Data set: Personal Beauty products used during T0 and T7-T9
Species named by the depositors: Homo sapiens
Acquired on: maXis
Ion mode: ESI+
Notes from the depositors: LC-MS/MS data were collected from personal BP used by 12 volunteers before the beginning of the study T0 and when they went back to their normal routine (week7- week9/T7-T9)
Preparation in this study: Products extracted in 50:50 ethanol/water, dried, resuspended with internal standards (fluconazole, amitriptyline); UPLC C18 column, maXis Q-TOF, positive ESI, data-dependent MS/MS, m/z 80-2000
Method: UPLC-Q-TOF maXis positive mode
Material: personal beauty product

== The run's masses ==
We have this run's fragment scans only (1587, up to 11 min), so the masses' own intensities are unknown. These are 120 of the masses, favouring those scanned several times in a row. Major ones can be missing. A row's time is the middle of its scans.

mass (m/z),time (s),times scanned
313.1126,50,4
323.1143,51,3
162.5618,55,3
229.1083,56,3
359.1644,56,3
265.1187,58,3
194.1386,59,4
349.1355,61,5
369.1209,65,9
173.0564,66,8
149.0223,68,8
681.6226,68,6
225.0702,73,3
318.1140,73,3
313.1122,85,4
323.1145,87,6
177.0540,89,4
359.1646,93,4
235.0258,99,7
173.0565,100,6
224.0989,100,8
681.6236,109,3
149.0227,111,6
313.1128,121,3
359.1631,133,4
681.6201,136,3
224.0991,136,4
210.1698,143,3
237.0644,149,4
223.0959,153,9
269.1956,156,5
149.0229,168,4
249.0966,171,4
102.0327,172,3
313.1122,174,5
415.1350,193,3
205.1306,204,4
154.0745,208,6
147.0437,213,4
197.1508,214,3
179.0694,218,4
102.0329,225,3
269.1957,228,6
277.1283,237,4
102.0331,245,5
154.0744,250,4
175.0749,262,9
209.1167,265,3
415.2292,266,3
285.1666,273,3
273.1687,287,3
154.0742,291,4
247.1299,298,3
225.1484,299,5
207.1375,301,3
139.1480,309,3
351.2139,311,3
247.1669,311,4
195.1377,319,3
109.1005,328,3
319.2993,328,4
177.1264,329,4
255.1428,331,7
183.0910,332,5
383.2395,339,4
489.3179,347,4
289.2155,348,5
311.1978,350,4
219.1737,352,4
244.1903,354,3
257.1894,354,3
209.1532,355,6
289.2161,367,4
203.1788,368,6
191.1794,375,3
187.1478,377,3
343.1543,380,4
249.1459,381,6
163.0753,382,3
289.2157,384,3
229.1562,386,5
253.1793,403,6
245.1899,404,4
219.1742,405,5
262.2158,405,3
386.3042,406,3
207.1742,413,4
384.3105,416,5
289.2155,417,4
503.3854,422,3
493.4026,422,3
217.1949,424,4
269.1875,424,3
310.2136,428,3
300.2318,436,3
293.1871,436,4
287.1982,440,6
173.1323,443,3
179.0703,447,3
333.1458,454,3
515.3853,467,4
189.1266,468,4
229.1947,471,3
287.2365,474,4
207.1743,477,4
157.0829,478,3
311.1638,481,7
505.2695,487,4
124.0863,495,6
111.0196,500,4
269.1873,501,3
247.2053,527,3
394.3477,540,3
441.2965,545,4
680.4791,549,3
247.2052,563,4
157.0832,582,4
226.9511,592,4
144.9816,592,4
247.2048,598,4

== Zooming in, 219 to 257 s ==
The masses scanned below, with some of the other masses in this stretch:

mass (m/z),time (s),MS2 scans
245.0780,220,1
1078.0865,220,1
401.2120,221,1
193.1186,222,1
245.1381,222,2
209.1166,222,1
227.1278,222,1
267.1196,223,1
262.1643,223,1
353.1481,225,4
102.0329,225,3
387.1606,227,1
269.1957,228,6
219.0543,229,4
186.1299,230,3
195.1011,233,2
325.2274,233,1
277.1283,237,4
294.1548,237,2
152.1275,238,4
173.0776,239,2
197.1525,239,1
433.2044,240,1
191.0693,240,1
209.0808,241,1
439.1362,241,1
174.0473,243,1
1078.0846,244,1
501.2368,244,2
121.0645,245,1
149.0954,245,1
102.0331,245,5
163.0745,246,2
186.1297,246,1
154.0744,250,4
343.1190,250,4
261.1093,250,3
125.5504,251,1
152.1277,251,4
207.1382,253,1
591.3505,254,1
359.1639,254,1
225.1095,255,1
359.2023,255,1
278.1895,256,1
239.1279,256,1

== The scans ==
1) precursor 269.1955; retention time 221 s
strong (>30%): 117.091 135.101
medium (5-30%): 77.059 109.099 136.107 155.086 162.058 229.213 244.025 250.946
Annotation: The ion at 135.101 would be the monomer if this is a proton-bound dimer. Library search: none. No confident formula. Small ions: 135.101 C6H15O3+, 77.059 C3H9O2+.

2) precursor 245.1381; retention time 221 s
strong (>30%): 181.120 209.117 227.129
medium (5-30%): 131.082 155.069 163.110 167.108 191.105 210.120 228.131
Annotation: Ion formula probably C12H21O5+.
Peak formulas, by exact mass: m/z 163.110 C11H15O+; m/z 191.105 C12H15O2+; m/z 209.117 C12H17O3+; m/z 227.129 C12H19O4+

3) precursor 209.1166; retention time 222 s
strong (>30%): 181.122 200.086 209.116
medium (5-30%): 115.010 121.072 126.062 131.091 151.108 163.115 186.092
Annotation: Ion formula probably C12H17O3+. Some main peaks are unassigned, so the spectrum may be mixed.

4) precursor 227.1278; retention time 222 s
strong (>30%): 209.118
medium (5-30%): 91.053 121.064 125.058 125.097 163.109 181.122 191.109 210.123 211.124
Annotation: The ion is C12H19O4+.
Peak formulas, by exact mass: m/z 121.064 C8H9O+; m/z 125.097 C8H13O+; m/z 181.122 C11H17O2+; m/z 209.118 C12H17O3+

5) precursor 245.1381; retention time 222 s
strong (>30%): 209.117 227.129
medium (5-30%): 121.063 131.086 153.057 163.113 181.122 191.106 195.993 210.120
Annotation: C12H21O5+; most likely C12H20O5 as [M+H]+. No structure assigned.
Peak formulas, by exact mass: m/z 131.086 C10H11+; m/z 163.113 C11H15O+; m/z 181.122 C11H17O2+; m/z 191.106 C12H15O2+; m/z 209.117 C12H17O3+; m/z 227.129 C12H19O4+

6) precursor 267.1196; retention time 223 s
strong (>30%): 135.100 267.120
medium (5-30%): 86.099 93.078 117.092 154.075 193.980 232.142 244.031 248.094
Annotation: Comes out with scan 5, and together they fit one molecule, C12H20O5, as [M+H]+ there and [M+Na]+ here. That would make the ion C12H20NaO5+.

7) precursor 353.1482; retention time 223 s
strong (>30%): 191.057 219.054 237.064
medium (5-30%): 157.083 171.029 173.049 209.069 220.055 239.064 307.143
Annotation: Ion formula probably C20H21N2O4+. This scan alone may not settle the call.
Peak formulas, by exact mass: m/z 209.069 C13H9N2O+; m/z 237.064 C14H9N2O2+; m/z 307.143 C19H19N2O2+

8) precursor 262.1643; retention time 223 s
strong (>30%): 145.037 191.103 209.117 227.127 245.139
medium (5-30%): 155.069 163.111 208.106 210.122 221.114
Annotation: Comes out with scan 5, and together they fit one molecule, C12H20O5, as [M+H]+ there and [M+NH4]+ here. So this ion is probably C12H24NO5+.
Peak formulas, by exact mass: m/z 163.111 C11H15O+; m/z 209.117 C12H17O3+; m/z 227.127 C12H19O4+; m/z 245.139 C12H21O5+

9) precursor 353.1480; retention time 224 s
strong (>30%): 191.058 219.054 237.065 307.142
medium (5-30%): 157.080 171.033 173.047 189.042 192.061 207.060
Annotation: Ion formula probably C20H21N2O4+.
Peak formulas, by exact mass: m/z 237.065 C14H9N2O2+; m/z 307.142 C19H19N2O2+

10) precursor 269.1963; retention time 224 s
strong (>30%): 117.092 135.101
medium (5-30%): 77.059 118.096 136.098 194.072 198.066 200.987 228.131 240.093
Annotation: The ion at 135.101 would be the monomer if this is a proton-bound dimer. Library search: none. No confident formula. Small ions: 135.101 C6H15O3+, 77.059 C3H9O2+.

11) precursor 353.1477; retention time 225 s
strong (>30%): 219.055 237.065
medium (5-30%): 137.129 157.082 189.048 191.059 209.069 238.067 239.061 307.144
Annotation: Ion formula probably C20H21N2O4+.
Peak formulas, by exact mass: m/z 191.059 C13H7N2+; m/z 237.065 C14H9N2O2+; m/z 307.144 C19H19N2O2+

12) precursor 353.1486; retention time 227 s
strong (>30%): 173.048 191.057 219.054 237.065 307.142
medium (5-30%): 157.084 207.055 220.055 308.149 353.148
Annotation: Ion formula probably C20H21N2O4+.
Peak formulas, by exact mass: m/z 207.055 C13H7N2O+; m/z 237.065 C14H9N2O2+; m/z 307.142 C19H19N2O2+; m/z 353.148 C20H21N2O4+ precursor

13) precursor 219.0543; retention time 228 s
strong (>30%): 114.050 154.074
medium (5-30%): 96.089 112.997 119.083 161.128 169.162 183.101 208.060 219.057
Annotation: Ion formula probably C14H7N2O+. May be an in-source fragment. Some main peaks are unassigned, so the spectrum may be mixed.

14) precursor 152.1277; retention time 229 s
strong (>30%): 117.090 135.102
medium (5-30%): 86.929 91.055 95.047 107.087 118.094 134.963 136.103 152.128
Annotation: C6H18NO3+; most likely C6H14O3 as [M+NH4]+. No structure assigned. Class: Organooxygen compounds.
Ranked candidates for C6H14O3 [M+NH4]+: 1,1'-oxydi-2-propanol, CC(O)COCC(C)O 0.17; poly(propylene glycol) macromolecule, CC(O)COC(C)CO 0.12; 3-(3-hydroxypropoxy)propan-1-ol, OCCCOCCCO 0.07; something else 0.64
Peak formulas, by exact mass: m/z 117.090 C6H13O2+; m/z 135.102 C6H15O3+; m/z 152.128 C6H18NO3+ precursor

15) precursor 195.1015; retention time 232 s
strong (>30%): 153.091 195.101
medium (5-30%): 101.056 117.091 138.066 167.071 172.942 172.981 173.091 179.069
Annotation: Ion formula probably C11H15O3+.

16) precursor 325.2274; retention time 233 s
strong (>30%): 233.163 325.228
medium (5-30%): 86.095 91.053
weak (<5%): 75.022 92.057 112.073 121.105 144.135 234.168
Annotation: Likely Denatonium, CC[N+](CC)(CC(=O)Nc1c(C)cccc1C)Cc1ccccc1 (C21H29N2O, [M]+). Class: Carboxylic acids and derivatives.
Ranked candidates for C21H29N2O [M]+: Denatonium, CC[N+](CC)(CC(=O)Nc1c(C)cccc1C)Cc1ccccc1 0.84; something else 0.16
Peak formulas, by exact mass: m/z 86.095 C5H12N+; m/z 91.053 C7H7+ benzyl/tropylium; m/z 233.163 C14H21N2O+; m/z 325.228 C21H29N2O+ precursor

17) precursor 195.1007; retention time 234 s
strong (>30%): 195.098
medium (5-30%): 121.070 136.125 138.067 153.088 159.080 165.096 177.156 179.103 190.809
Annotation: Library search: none. No confident formula. Mass differences fit 2 H2O to 159.080.

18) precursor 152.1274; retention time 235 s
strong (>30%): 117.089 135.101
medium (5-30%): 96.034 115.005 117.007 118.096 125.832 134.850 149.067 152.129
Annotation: Ion formula probably C6H18NO3+. This scan alone may not settle the call.

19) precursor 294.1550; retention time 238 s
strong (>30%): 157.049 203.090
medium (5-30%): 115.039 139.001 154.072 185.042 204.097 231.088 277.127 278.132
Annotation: Tentatively Triethyl citrate, CCOC(=O)CC(O)(CC(=O)OCC)C(=O)OCC or a related isomer (C12H20O7, [M+NH4]+). Another ion of the same compound would help confirm this.
Peak formulas, by exact mass: m/z 115.039 C5H7O3+; m/z 154.072 C4H12NO5+; m/z 157.049 C7H9O4+; m/z 203.090 C9H15O5+; m/z 277.127 C12H21O7+

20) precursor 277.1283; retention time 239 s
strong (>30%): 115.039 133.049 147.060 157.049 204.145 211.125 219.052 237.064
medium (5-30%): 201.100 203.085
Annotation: Elutes with scan 19, and together they fit one molecule, C12H20O7, as [M+NH4]+ there and [M+H]+ here. Tentatively Triethyl citrate, CCOC(=O)CC(O)(CC(=O)OCC)C(=O)OCC (C12H20O7, [M+H]+). Some main peaks are unassigned, so the spectrum may be mixed.

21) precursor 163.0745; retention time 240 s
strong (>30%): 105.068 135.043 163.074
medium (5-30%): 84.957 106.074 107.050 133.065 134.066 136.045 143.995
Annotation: The ion is C10H11O2+. Class: Benzodioxoles.
Ranked candidates for C10H12O3 [M+H-H2O]+: 1-(1,3-benzodioxol-5-yl)propan-2-ol, CC(O)Cc1ccc2c(c1)OCO2 0.08; 1-(3,4-Methylenedioxyphenyl)-propane-1-ol, CCC(O)c1ccc2c(c1)OCO2 0.06; CC(O)Cc1ccc2cc1OCO2 0.06; 1-(1,3-benzodioxol-4-yl)propan-1-ol, CCC(O)c1cccc2c1OCO2 0.04; something else 0.76
Peak formulas, by exact mass: m/z 105.068 C8H9+; m/z 107.050 C7H7O+; m/z 133.065 C9H9O+; m/z 135.043 C8H7O2+; m/z 163.074 C10H11O2+ precursor

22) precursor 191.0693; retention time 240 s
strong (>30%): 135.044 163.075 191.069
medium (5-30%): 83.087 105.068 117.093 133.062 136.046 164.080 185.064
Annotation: C11H11O3+; most likely C11H10O3 as [M+H]+. No structure assigned. This scan alone may not settle the call.
Peak formulas, by exact mass: m/z 135.044 C8H7O2+; m/z 163.075 C10H11O2+; m/z 191.069 C11H11O3+ precursor

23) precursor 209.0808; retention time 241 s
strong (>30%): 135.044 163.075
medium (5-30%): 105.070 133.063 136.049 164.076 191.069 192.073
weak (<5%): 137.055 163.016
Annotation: C11H13O4+; most likely C11H12O4 as [M+H]+. No structure assigned.
Peak formulas, by exact mass: m/z 105.070 C8H9+; m/z 135.044 C8H7O2+; m/z 163.075 C10H11O2+; m/z 191.069 C11H11O3+

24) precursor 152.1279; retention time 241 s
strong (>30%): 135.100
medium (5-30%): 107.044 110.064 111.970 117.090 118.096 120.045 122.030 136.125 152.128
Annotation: Ion formula probably C6H18NO3+. This scan alone may not settle the call.

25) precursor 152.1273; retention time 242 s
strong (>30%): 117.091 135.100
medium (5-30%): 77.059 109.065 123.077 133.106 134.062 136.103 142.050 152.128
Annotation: C6H18NO3+; most likely C6H14O3 as [M+NH4]+. No structure assigned.
Ranked candidates for C6H14O3 [M+NH4]+: 1,1'-oxydi-2-propanol, CC(O)COCC(C)O 0.17; poly(propylene glycol) macromolecule, CC(O)COC(C)CO 0.12; 3-(3-hydroxypropoxy)propan-1-ol, OCCCOCCCO 0.07; something else 0.64
Peak formulas, by exact mass: m/z 77.059 C3H9O2+; m/z 117.091 C6H13O2+; m/z 135.100 C6H15O3+; m/z 152.128 C6H18NO3+ precursor

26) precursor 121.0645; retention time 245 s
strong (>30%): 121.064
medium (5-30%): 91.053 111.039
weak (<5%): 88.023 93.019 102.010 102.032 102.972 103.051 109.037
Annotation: Ion formula probably C8H9O+. May be an in-source fragment.

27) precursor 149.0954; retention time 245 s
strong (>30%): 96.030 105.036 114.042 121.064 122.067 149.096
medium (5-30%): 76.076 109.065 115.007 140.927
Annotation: Ion formula probably C10H13O+. Some main peaks are unassigned, so the spectrum may be mixed.

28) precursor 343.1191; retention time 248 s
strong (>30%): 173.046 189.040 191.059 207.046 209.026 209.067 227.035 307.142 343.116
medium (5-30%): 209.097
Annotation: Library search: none. No confident formula. Mass differences fit HCl to 307.142.

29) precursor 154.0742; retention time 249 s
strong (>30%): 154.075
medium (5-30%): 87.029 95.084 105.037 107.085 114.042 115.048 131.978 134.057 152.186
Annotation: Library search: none. No confident formula.

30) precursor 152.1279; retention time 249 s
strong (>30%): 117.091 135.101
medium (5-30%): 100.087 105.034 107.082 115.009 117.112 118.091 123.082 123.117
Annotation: C6H18NO3+; most likely C6H14O3 as [M+NH4]+. No structure assigned. This scan alone may not settle the call.
Ranked candidates for C6H14O3 [M+NH4]+: 1,1'-oxydi-2-propanol, CC(O)COCC(C)O 0.12; poly(propylene glycol) macromolecule, CC(O)COC(C)CO 0.09; 3-(3-hydroxypropoxy)propan-1-ol, OCCCOCCCO 0.05; something else 0.74
Peak formulas, by exact mass: m/z 117.091 C6H13O2+; m/z 135.101 C6H15O3+

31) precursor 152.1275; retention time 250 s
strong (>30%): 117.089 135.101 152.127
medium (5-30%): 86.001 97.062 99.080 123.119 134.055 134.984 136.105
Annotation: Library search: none. No confident formula. Mass differences fit NH3 to 135.101, H2O + NH3 to 117.089. Small ions: 135.101 C6H15O3+.

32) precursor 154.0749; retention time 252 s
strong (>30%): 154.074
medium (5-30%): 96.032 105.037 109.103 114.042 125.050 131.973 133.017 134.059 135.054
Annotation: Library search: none. No confident formula.

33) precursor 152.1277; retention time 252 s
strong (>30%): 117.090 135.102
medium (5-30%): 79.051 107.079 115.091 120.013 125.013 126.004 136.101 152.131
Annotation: Ion formula probably C6H18NO3+. Another ion of the same compound would help confirm this.
Peak formulas, by exact mass: m/z 117.090 C6H13O2+; m/z 135.102 C6H15O3+

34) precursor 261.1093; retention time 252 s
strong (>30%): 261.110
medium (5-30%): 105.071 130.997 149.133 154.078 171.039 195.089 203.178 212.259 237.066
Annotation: Ion formula probably C13H18NaO4+. Another ion of the same compound would help confirm this.

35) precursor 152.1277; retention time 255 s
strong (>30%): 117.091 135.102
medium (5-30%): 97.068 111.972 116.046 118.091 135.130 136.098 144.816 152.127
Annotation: C6H18NO3+; most likely C6H14O3 as [M+NH4]+. No structure assigned.
Ranked candidates for C6H14O3 [M+NH4]+: 1,1'-oxydi-2-propanol, CC(O)COCC(C)O 0.17; poly(propylene glycol) macromolecule, CC(O)COC(C)CO 0.12; 3-(3-hydroxypropoxy)propan-1-ol, OCCCOCCCO 0.07; something else 0.64
Peak formulas, by exact mass: m/z 117.091 C6H13O2+; m/z 135.102 C6H15O3+; m/z 152.127 C6H18NO3+ precursor

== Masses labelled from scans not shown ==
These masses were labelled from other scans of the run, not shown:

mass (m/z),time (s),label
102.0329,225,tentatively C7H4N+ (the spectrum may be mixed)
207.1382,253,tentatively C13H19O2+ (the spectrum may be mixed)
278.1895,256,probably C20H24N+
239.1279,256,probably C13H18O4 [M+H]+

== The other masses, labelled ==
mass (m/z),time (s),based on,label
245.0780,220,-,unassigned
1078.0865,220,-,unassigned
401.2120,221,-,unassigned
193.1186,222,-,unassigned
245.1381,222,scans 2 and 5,probably C12H20O5 [M+H]+
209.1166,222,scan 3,tentatively C12H17O3+ (the spectrum may be mixed)
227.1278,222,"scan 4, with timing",probably [M+H-H2O]+ of the molecule that gives 245.1381 (C12H20O5)
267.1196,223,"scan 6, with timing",probably [M+Na]+ of the molecule that gives 245.1381 (C12H20O5)
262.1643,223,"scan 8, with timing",probably [M+NH4]+ of the molecule that gives 245.1381 (C12H20O5)
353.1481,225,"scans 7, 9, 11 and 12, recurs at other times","tentatively C20H21N2O4+ (perhaps background, or a peak's tail)"
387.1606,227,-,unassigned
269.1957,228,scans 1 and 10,unassigned
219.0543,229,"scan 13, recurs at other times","tentatively C14H7N2O+ (the spectrum may be mixed) (perhaps background, or a peak's tail)"
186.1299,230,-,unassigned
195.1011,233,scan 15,tentatively C11H15O3+
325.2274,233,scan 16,"likely Denatonium, C21H29N2O [M]+, usually a lab contaminant"
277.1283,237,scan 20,"tentatively Triethyl citrate, C12H20O7 [M+H]+ (the spectrum may be mixed), usually a lab contaminant"
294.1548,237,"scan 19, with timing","probably [M+NH4]+ of the molecule that gives 277.1283 (tentatively Triethyl citrate), usually a lab contaminant"
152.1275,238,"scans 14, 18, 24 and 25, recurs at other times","probably C6H14O3 [M+NH4]+ (perhaps background, or a peak's tail)"
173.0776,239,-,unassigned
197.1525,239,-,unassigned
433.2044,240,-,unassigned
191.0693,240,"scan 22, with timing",probably [M+H-H2O]+ of the molecule that gives 209.0808 (C11H12O4)
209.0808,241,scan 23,probably C11H12O4 [M+H]+
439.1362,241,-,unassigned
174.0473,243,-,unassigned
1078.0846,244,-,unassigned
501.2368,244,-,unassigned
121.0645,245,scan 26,tentatively C8H9O+
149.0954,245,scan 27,tentatively C10H13O+ (the spectrum may be mixed)
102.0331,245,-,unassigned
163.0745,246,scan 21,C10H11O2+
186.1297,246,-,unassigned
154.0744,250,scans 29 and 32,unassigned
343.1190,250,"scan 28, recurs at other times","unassigned (perhaps background, or a peak's tail)"
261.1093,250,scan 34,tentatively C13H18NaO4+
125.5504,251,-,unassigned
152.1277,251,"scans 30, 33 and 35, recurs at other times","probably C6H14O3 [M+NH4]+ (perhaps background, or a peak's tail)"
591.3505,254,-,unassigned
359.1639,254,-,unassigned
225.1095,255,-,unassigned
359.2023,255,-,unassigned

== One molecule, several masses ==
- At 222 s, 4 masses probably come from one molecule, C12H20O5: 245.1381 [M+H]+, 267.1196 [M+Na]+, 262.1643 [M+NH4]+ and 227.1278 [M+H-H2O]+.
- At 237 s, 2 masses probably come from one molecule, tentatively Triethyl citrate (C12H20O7), usually a lab contaminant: 277.1283 [M+H]+ and 294.1548 [M+NH4]+.
- At 241 s, 2 masses probably come from one molecule, C11H12O4: 209.0808 [M+H]+ and 191.0693 [M+H-H2O]+.